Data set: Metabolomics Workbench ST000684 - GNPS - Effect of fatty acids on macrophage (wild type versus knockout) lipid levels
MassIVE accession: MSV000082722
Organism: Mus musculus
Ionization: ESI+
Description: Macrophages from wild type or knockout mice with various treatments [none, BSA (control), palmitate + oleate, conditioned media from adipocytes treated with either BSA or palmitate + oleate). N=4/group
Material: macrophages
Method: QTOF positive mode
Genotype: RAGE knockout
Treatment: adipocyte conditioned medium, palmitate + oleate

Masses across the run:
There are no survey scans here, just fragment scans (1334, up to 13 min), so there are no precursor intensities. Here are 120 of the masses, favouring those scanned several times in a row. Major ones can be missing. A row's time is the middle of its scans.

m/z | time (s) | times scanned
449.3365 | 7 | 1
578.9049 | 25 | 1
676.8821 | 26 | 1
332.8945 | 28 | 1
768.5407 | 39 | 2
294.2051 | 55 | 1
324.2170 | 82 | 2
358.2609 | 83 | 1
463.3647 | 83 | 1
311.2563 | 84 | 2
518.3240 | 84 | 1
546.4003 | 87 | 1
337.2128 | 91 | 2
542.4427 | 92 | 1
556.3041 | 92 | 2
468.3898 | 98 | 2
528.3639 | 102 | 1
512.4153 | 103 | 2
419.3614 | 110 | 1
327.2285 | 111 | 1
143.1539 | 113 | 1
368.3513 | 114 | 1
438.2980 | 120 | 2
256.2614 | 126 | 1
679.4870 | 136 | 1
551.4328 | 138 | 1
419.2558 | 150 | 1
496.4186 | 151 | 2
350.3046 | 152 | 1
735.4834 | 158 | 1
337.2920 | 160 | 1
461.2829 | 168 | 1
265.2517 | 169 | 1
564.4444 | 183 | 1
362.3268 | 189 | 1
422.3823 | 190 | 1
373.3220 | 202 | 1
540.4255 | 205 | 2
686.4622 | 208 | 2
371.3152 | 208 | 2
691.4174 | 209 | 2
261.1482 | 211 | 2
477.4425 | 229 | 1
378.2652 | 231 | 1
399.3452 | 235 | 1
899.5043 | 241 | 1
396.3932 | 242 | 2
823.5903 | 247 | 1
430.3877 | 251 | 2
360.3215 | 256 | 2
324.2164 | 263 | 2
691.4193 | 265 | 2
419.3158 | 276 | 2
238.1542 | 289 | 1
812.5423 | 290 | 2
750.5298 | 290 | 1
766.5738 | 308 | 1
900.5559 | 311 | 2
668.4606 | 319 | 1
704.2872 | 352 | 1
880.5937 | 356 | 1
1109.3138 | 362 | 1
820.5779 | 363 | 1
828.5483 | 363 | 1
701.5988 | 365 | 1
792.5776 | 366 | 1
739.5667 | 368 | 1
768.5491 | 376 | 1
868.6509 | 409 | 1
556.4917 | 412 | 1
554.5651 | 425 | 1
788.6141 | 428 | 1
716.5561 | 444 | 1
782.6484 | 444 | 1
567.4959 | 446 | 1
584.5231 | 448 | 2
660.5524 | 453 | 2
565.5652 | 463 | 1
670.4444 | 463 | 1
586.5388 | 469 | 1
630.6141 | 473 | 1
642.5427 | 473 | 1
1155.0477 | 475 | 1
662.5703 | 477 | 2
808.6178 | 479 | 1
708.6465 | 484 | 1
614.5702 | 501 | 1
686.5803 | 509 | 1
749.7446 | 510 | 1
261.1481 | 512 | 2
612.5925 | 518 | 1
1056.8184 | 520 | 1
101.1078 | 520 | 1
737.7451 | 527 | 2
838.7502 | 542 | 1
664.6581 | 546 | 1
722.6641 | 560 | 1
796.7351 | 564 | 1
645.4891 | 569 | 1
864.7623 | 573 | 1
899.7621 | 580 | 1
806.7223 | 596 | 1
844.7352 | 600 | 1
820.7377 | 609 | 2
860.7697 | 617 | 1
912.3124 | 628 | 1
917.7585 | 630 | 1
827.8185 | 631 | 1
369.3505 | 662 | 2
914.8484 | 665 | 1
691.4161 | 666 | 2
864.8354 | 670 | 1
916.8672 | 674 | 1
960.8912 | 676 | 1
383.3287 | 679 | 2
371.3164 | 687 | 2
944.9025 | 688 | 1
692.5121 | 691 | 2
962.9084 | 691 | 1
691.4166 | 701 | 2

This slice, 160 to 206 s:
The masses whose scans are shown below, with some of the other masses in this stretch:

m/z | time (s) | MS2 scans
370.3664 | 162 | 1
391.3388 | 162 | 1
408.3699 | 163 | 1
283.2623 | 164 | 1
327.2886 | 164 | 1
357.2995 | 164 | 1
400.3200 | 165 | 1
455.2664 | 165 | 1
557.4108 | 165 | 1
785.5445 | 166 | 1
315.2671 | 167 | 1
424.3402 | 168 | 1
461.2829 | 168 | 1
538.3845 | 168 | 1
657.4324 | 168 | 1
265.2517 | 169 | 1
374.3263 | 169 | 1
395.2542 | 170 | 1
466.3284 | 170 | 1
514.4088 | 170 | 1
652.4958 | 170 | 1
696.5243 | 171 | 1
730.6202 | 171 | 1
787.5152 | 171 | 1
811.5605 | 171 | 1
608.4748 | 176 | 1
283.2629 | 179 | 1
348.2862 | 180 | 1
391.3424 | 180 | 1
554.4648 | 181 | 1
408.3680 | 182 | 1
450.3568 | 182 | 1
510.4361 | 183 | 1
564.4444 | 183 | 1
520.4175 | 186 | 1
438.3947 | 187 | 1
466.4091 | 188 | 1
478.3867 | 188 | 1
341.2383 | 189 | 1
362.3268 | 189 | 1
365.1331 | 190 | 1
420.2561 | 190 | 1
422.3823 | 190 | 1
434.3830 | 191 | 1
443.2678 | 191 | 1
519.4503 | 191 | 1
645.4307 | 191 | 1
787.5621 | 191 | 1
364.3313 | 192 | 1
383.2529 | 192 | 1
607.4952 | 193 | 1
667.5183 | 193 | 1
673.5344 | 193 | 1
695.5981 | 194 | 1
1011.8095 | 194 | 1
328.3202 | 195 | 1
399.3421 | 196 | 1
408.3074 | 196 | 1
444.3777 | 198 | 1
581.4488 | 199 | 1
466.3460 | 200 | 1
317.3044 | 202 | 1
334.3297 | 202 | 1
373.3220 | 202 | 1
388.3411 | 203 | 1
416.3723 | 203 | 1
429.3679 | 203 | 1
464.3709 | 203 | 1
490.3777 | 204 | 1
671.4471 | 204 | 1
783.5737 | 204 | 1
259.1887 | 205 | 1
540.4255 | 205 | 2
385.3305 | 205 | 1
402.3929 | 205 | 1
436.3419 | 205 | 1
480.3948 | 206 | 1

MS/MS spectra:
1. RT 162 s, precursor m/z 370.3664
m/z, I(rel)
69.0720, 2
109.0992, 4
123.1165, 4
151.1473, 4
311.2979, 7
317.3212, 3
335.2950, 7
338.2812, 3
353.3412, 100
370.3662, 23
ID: C23H48NO2+; most likely C23H44O2 as [M+NH4]+. No structure assigned. Estimated probability 0.72.
Fragment ions: 151.1473 C11H19+ | 353.3412 C23H45O2+ loss of NH3 | 370.3662 C23H48NO2+ precursor

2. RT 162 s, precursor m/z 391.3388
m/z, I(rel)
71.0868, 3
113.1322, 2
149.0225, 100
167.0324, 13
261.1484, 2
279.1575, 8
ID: No confident formula. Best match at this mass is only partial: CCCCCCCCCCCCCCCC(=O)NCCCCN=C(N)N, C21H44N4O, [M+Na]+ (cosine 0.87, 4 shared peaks).

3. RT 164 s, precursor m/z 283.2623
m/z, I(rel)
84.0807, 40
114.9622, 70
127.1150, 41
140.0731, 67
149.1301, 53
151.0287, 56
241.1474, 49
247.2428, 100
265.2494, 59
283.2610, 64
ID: Mass differences fit 2 H2O to 247.2428. No confident formula. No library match.

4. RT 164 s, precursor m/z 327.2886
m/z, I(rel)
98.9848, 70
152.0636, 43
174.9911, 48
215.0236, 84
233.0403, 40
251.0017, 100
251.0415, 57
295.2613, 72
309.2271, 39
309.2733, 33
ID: Ion formula probably C20H39O3+. The call may need more than this one scan.

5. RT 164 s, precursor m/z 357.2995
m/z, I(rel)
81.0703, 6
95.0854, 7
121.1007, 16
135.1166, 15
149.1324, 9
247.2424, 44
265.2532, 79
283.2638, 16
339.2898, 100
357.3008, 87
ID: [M+H]+ of MG 18:1, C21H40O4. Estimated probability 0.98.
Fragment ions: 81.0703 C6H9+ | 95.0854 C7H11+ | 121.1007 C9H13+ | 135.1166 C10H15+ | 149.1324 C11H17+ | 247.2424 C18H31+ | 265.2532 C18H33O+ loss of C3H8O3 | 283.2638 C18H35O2+ loss of C3H6O2 | 339.2898 C21H39O3+ loss of H2O | 357.3008 C21H41O4+ precursor

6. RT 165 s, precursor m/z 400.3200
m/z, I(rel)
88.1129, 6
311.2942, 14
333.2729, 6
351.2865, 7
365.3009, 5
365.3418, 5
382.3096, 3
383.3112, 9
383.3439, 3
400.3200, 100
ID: Ion formula probably C26H42NO2+.

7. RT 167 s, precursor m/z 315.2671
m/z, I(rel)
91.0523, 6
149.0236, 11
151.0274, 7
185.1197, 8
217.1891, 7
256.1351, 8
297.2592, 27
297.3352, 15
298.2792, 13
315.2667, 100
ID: Ion formula probably C22H35O+. Possibly formed in the source.

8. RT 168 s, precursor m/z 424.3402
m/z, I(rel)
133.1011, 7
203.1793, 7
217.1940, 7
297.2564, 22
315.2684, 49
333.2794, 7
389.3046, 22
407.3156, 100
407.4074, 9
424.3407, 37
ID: C25H46NO4+; most likely C25H42O4 as [M+NH4]+. No structure assigned. Estimated probability 0.97.
Fragment ions: 133.1011 C10H13+ | 203.1793 C15H23+ | 217.1940 C16H25+ | 297.2564 C22H33+ | 315.2684 C22H35O+ | 333.2794 C22H37O2+ loss of C3H9NO2 | 389.3046 C25H41O3+ loss of H2O + NH3 | 407.3156 C25H43O4+ loss of NH3 | 424.3407 C25H46NO4+ precursor

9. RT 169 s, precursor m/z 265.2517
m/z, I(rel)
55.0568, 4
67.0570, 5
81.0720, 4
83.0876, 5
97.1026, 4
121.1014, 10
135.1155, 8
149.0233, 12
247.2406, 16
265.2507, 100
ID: Composition C18H33O+; not identified further. Possibly formed in the source. Estimated probability 0.98.
Fragment ions: 121.1014 C9H13+ | 135.1155 C10H15+ | 247.2406 C18H31+ loss of H2O | 265.2507 C18H33O+ precursor

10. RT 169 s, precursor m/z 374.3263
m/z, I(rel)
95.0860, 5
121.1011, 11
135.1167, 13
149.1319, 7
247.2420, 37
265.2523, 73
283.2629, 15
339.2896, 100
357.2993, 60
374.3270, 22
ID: Appears at about the same time as scan 5, and together they fit one molecule, C21H40O4, as [M+H]+ there and [M+NH4]+ here. That would make the ion C21H44NO4+.
Fragment ions: 95.0860 C7H11+ | 121.1011 C9H13+ | 135.1167 C10H15+ | 149.1319 C11H17+ | 247.2420 C18H31+ | 265.2523 C18H33O+ | 283.2629 C18H35O2+ loss of C3H9NO2 | 339.2896 C21H39O3+ loss of H2O + NH3 | 357.2993 C21H41O4+ loss of NH3 | 374.3270 C21H44NO4+ precursor

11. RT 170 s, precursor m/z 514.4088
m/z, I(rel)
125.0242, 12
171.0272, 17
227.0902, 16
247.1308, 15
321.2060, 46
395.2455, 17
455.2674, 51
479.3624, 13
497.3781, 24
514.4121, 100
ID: Composition C29H56NO6+; not identified further. A better scan would help confirm this.

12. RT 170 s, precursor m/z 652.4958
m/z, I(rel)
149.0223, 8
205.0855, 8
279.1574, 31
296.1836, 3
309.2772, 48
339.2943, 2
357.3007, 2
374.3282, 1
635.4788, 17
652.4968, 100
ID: C34H70NO10+; most likely C34H66O10 as [M+NH4]+. No structure assigned. Estimated probability 0.91.
Chance of each structure for C34H66O10 [M+NH4]+: CCCCCCCCC=CCCCCCCCC(=O)OCCOCCOCCOCCOCCOCCOCCOCCO, p=46% | something else, p=54%
Fragment ions: 149.0223 C8H5O3+ | 205.0855 C12H13O3+ | 279.1574 C16H23O4+ | 296.1836 C16H26NO4+ | 309.2772 C20H37O2+ | 652.4968 C34H70NO10+ precursor

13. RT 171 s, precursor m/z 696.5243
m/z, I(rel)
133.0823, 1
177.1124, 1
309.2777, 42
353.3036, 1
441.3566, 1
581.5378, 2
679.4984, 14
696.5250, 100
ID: [M+NH4]+ of C36H70O11; a weak lead is CCCCCCCCC=CCCCCCCCC(=O)OCCOCCOCCOCCOCCOCCOCCOCCOCCO or something close to it. Estimated probability 0.59. Likely class: Fatty Acyls.
Fragment ions: 309.2777 C20H37O2+ | 679.4984 C36H71O11+ loss of NH3 | 696.5250 C36H74NO11+ precursor

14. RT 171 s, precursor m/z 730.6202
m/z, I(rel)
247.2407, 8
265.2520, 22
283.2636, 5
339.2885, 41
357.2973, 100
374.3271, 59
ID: Probably MG 18:1, C21H40O4, as [2M+NH4]+. Another ion of the same compound would help confirm this. Estimated probability 0.76.
Fragment ions: 247.2407 C18H31+ | 265.2520 C18H33O+ | 283.2636 C18H35O2+ | 339.2885 C21H39O3+ | 357.2973 C21H41O4+ | 374.3271 C21H44NO4+

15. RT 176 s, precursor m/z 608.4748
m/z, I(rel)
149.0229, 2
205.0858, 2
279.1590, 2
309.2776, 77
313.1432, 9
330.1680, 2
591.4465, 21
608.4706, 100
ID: C32H66NO9+; most likely C32H62O9 as [M+NH4]+. No structure assigned. Estimated probability 0.98. Likely class: Fatty Acyls.
Chance of each structure for C32H62O9 [M+NH4]+: CCCCCCCCC=CCCCCCCCC(=O)OCCOCCOCCOCCOCCOCCOCCO (in silico), p=16% | something else, p=84%
Fragment ions: 309.2776 C20H37O2+ | 591.4465 C32H63O9+ loss of NH3 | 608.4706 C32H66NO9+ precursor

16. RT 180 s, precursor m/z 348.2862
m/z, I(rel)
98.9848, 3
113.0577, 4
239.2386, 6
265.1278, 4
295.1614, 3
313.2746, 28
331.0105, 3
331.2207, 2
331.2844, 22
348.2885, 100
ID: Formula candidates: C22H38NO2+ 0.13. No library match.

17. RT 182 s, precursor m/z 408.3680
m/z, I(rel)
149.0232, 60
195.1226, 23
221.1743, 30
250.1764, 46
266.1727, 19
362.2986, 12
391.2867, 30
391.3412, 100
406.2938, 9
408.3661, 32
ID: Ion formula probably C22H50NO5+. Estimated probability 0.66.
Chance of each structure for C22H46O5 [M+NH4]+: 2-[2-[2-(2-tetradecoxyethoxy)ethoxy]ethoxy]ethanol, CCCCCCCCCCCCCCOCCOCCOCCOCCO, p=21% | CC(C)CCCC(C)CCCC(C)CCCOCC(O)COCC(O)CO, p=14% | 3-(3-hexadecoxy-2-hydroxypropoxy)propane-1,2-diol, CCCCCCCCCCCCCCCCOCC(O)COCC(O)CO, p=3% | something else, p=62%
Fragment ions: 195.1226 C8H19O5+ | 221.1743 C11H25O4+ | 391.3412 C22H47O5+ loss of NH3 | 408.3661 C22H50NO5+ precursor

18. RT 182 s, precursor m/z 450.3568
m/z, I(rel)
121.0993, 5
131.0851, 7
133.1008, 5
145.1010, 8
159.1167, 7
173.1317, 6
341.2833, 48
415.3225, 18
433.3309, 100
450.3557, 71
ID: Composition C27H48NO4+; not identified further. Estimated probability 1.00.
Fragment ions: 131.0851 C10H11+ | 133.1008 C10H13+ | 145.1010 C11H13+ | 159.1167 C12H15+ | 173.1317 C13H17+ | 341.2833 C24H37O+ | 415.3225 C27H43O3+ loss of H2O + NH3 | 433.3309 C27H45O4+ loss of NH3 | 450.3557 C27H48NO4+ precursor

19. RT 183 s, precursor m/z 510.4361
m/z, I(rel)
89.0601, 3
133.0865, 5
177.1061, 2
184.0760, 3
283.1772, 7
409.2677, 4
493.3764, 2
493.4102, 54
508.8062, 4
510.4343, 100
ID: Mass differences fit NH3 to 493.4102. Formula candidates: C31H57N3NaO+ 0.85. Top candidate: [M+Na]+ of C31H57N3O. If C31H57N3NaO+: assigned product ions: 493.4102 C31H54N2NaO+, 283.1772 C16H24N2NaO+. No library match.

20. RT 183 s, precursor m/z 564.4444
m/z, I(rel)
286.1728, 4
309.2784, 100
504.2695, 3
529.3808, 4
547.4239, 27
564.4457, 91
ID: [M+NH4]+ of C30H58O8; a weak lead is CCCCCCCCC=CCCCCCCCC(=O)OCCOCCOCCOCCOCCOCCO or something close to it. Estimated probability 0.56. Likely class: Fatty Acyls. A better scan would help confirm this.
Fragment ions: 309.2784 C20H37O2+ | 564.4457 C30H62NO8+ precursor

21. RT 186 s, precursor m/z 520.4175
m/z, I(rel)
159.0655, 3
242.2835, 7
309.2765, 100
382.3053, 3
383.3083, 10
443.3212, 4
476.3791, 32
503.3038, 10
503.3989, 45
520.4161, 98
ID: C28H58NO7+; most likely C28H54O7 as [M+NH4]+. No structure assigned.

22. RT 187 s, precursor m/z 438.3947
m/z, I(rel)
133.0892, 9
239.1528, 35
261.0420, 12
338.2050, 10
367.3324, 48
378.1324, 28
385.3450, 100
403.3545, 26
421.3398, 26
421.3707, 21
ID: Mass differences fit NH3 to 421.3707. No confident formula. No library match.

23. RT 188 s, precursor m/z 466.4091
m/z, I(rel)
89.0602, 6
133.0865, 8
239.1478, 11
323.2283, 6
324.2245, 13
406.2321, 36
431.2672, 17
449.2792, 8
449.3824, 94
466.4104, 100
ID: C25H56NO6+; most likely C25H52O6 as [M+NH4]+. No structure assigned. Estimated probability 0.92. Likely class: Organooxygen compounds. A better scan would help confirm this.
Chance of each structure for C25H52O6 [M+NH4]+: CCCCCCCCCCCCCCCOCCOCCOCCOCCOCCO, p=48% | something else, p=52%
Fragment ions: 239.1478 C10H23O6+ | 449.3824 C25H53O6+ loss of NH3 | 466.4104 C25H56NO6+ precursor

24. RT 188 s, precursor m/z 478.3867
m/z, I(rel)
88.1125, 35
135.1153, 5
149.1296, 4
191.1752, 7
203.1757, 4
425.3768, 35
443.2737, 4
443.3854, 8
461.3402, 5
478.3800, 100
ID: Small ions: 88.1125 C5H14N+. No confident formula. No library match.

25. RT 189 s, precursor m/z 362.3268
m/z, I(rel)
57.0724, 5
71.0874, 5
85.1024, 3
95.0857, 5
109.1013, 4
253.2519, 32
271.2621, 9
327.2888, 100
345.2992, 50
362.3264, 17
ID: Probably MG 17:0, C20H40O4, as [M+NH4]+. Estimated probability 0.83.
Fragment ions: 95.0857 C7H11+ | 253.2519 C17H33O+ | 271.2621 C17H35O2+ loss of C3H9NO2 | 327.2888 C20H39O3+ loss of H2O + NH3 | 345.2992 C20H41O4+ loss of NH3 | 362.3264 C20H44NO4+ precursor

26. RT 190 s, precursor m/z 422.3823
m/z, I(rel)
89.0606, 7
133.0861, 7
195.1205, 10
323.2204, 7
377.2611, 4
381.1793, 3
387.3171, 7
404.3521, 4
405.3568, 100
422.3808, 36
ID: [M+NH4]+ of C23H48O5; a weak lead is 2-[2-[2-(2-pentadecoxyethoxy)ethoxy]ethoxy]ethanol, CCCCCCCCCCCCCCCOCCOCCOCCOCCO or something close to it. A better scan would help confirm this. Estimated probability 0.57.
Fragment ions: 405.3568 C23H49O5+ loss of NH3 | 422.3808 C23H52NO5+ precursor

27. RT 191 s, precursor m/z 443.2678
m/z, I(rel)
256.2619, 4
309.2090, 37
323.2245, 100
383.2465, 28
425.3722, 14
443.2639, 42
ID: Mass differences fit C2H4O2 to 383.2465. Formula candidates: C29H35N2O2+ 0.43. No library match.

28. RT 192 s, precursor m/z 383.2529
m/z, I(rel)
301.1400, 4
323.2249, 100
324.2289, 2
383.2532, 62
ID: Ion formula probably C20H40KO4+. Another ion of the same compound would help confirm this.

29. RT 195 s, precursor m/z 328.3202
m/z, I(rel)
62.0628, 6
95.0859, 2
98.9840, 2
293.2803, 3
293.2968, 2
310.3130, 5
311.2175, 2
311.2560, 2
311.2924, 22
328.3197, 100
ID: Composition C20H42NO2+; not identified further. Estimated probability 1.00.
Fragment ions: 95.0859 C7H11+ | 311.2924 C20H39O2+ loss of NH3 | 328.3197 C20H42NO2+ precursor

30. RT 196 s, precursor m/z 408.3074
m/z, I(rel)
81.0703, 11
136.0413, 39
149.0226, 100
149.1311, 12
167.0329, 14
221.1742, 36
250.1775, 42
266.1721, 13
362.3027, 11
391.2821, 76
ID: C24H42NO4+; most likely C24H38O4 as [M+NH4]+. No structure assigned. A better scan would help confirm this. Estimated probability 0.73.
Fragment ions: 81.0703 C6H9+ | 149.0226 C8H5O3+ | 149.1311 C11H17+ | 167.0329 C8H7O4+ | 221.1742 C11H25O4+ | 362.3027 C23H40NO2+ loss of CH2O2 | 391.2821 C24H39O4+ loss of NH3

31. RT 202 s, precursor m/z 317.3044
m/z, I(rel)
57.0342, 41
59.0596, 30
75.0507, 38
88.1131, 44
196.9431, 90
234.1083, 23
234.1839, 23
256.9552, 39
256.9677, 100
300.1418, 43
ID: Composition C19H41O3+; not identified further. A better scan would help confirm this.

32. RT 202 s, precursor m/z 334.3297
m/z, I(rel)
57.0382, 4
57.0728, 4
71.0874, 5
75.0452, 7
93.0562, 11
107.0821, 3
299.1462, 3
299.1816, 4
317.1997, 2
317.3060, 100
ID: Ion formula probably C19H44NO3+. Another ion of the same compound would help confirm this. Estimated probability 0.69.
Fragment ions: 317.3060 C19H41O3+ loss of NH3

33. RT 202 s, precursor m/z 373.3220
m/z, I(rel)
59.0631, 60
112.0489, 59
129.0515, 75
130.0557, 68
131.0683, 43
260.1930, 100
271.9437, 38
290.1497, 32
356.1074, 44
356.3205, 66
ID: Ion formula probably C22H43O4+. The selected precursor is its M+2 isotope peak.

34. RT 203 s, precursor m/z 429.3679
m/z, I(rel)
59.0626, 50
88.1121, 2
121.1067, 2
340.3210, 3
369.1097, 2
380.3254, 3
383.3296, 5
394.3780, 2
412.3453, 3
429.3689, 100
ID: Composition C24H49N2O4+; not identified further. Another ion of the same compound would help confirm this.

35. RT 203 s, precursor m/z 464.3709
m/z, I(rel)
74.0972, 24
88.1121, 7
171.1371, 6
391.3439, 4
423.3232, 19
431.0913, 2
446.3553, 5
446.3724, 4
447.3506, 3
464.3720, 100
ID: Ion formula probably C28H50NO4+. Estimated probability 0.75. Likely class: Steroids and steroid derivatives. A better scan would help confirm this.
Fragment ions: 74.0972 C4H12N+ | 88.1121 C5H14N+ | 171.1371 C10H19O2+ | 391.3439 C25H45NO2+• | 464.3720 C28H50NO4+ precursor

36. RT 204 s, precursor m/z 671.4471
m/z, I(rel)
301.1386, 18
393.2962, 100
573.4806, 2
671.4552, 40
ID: C38H64NaO8+; most likely C38H64O8 as [M+Na]+. No structure assigned. Estimated probability 0.75.
Fragment ions: 301.1386 C16H22NaO4+ | 671.4552 C38H64NaO8+ precursor

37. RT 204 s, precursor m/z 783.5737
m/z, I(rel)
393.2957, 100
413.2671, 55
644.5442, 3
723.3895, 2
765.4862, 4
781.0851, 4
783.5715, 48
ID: C46H80NaO8+; most likely C46H80O8 as [M+Na]+. No structure assigned. Estimated probability 0.83.
Fragment ions: 393.2957 C22H42NaO4+ | 783.5715 C46H80NaO8+ precursor

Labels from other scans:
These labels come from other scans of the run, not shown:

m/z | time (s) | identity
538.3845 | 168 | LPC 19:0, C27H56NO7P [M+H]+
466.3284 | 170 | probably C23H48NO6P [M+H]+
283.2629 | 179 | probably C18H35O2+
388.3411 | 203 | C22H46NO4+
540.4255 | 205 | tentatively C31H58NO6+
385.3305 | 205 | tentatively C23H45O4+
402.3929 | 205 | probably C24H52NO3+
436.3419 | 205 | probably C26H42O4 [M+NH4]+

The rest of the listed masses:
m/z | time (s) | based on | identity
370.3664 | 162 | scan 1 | probably C23H44O2 [M+NH4]+
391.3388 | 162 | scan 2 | unlabelled
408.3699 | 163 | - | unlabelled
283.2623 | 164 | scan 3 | unlabelled
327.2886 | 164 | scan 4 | tentatively C20H39O3+
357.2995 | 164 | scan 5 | MG 18:1, C21H40O4 [M+H]+
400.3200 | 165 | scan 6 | tentatively C26H42NO2+
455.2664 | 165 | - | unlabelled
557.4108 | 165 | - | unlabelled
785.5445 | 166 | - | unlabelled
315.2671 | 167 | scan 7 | tentatively C22H35O+
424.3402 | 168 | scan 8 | probably C25H42O4 [M+NH4]+
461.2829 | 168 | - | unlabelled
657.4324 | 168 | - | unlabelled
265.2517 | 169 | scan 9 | C18H33O+
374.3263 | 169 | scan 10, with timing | probably [M+NH4]+ of the molecule that gives 357.2995 (MG 18:1)
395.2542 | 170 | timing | probably [M+K]+ of the molecule that gives 730.6202 (likely MG 18:1)
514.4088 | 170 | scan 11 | probably C29H56NO6+
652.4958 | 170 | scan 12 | probably C34H66O10 [M+NH4]+
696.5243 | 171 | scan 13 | tentatively CCCCCCCCC=CCCCCCCCC(=O)OCCOCCOCCOCCOCCOCCOCCOCCOCCO or an isomer, C36H70O11 [M+NH4]+, usually a lab contaminant
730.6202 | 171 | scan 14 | likely MG 18:1, C21H40O4 [2M+NH4]+
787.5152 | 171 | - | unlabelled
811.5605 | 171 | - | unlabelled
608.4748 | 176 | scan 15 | probably C32H62O9 [M+NH4]+
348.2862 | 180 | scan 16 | unlabelled
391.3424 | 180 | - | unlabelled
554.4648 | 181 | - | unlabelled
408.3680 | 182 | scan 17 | tentatively C22H50NO5+
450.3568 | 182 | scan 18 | C27H48NO4+
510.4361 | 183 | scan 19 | unlabelled
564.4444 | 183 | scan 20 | tentatively CCCCCCCCC=CCCCCCCCC(=O)OCCOCCOCCOCCOCCOCCO or an isomer, C30H58O8 [M+NH4]+, usually a lab contaminant
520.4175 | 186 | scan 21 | probably C28H54O7 [M+NH4]+
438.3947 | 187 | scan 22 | unlabelled
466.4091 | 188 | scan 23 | probably C25H52O6 [M+NH4]+
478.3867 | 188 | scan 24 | unlabelled
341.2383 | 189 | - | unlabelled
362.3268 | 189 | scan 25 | likely MG 17:0, C20H40O4 [M+NH4]+
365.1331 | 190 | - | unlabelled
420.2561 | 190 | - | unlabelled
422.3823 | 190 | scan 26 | tentatively 2-[2-[2-(2-pentadecoxyethoxy)ethoxy]ethoxy]ethanol or an isomer, C23H48O5 [M+NH4]+, usually a lab contaminant
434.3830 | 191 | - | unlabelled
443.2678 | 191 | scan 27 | unlabelled
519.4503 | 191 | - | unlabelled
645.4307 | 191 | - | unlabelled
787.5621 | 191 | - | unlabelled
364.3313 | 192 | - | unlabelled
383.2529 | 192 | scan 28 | tentatively C20H40KO4+
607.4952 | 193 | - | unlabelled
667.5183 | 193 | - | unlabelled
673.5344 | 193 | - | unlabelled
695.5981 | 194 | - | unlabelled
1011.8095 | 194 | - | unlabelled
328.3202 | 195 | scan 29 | C20H42NO2+
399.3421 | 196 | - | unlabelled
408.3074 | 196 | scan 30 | probably C24H38O4 [M+NH4]+
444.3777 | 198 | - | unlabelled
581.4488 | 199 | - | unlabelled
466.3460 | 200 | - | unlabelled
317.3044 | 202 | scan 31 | probably C19H41O3+
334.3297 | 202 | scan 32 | tentatively C19H44NO3+
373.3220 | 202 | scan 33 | perhaps an isotope peak of C22H43O4+
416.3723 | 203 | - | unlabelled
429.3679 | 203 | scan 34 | probably C24H49N2O4+
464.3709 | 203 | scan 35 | tentatively C28H50NO4+
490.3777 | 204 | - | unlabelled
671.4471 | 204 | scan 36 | probably C38H64O8 [M+Na]+
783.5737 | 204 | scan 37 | probably C46H80O8 [M+Na]+
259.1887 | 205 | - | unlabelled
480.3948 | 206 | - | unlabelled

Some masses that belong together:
- At 164 s, 2 masses probably come from one molecule, MG 18:1 (C21H40O4): 357.2995 [M+H]+ and 374.3263 [M+NH4]+.
- At 171 s, 2 masses probably come from one molecule, likely MG 18:1 (C21H40O4): 730.6202 [2M+NH4]+ and 395.2542 [M+K]+.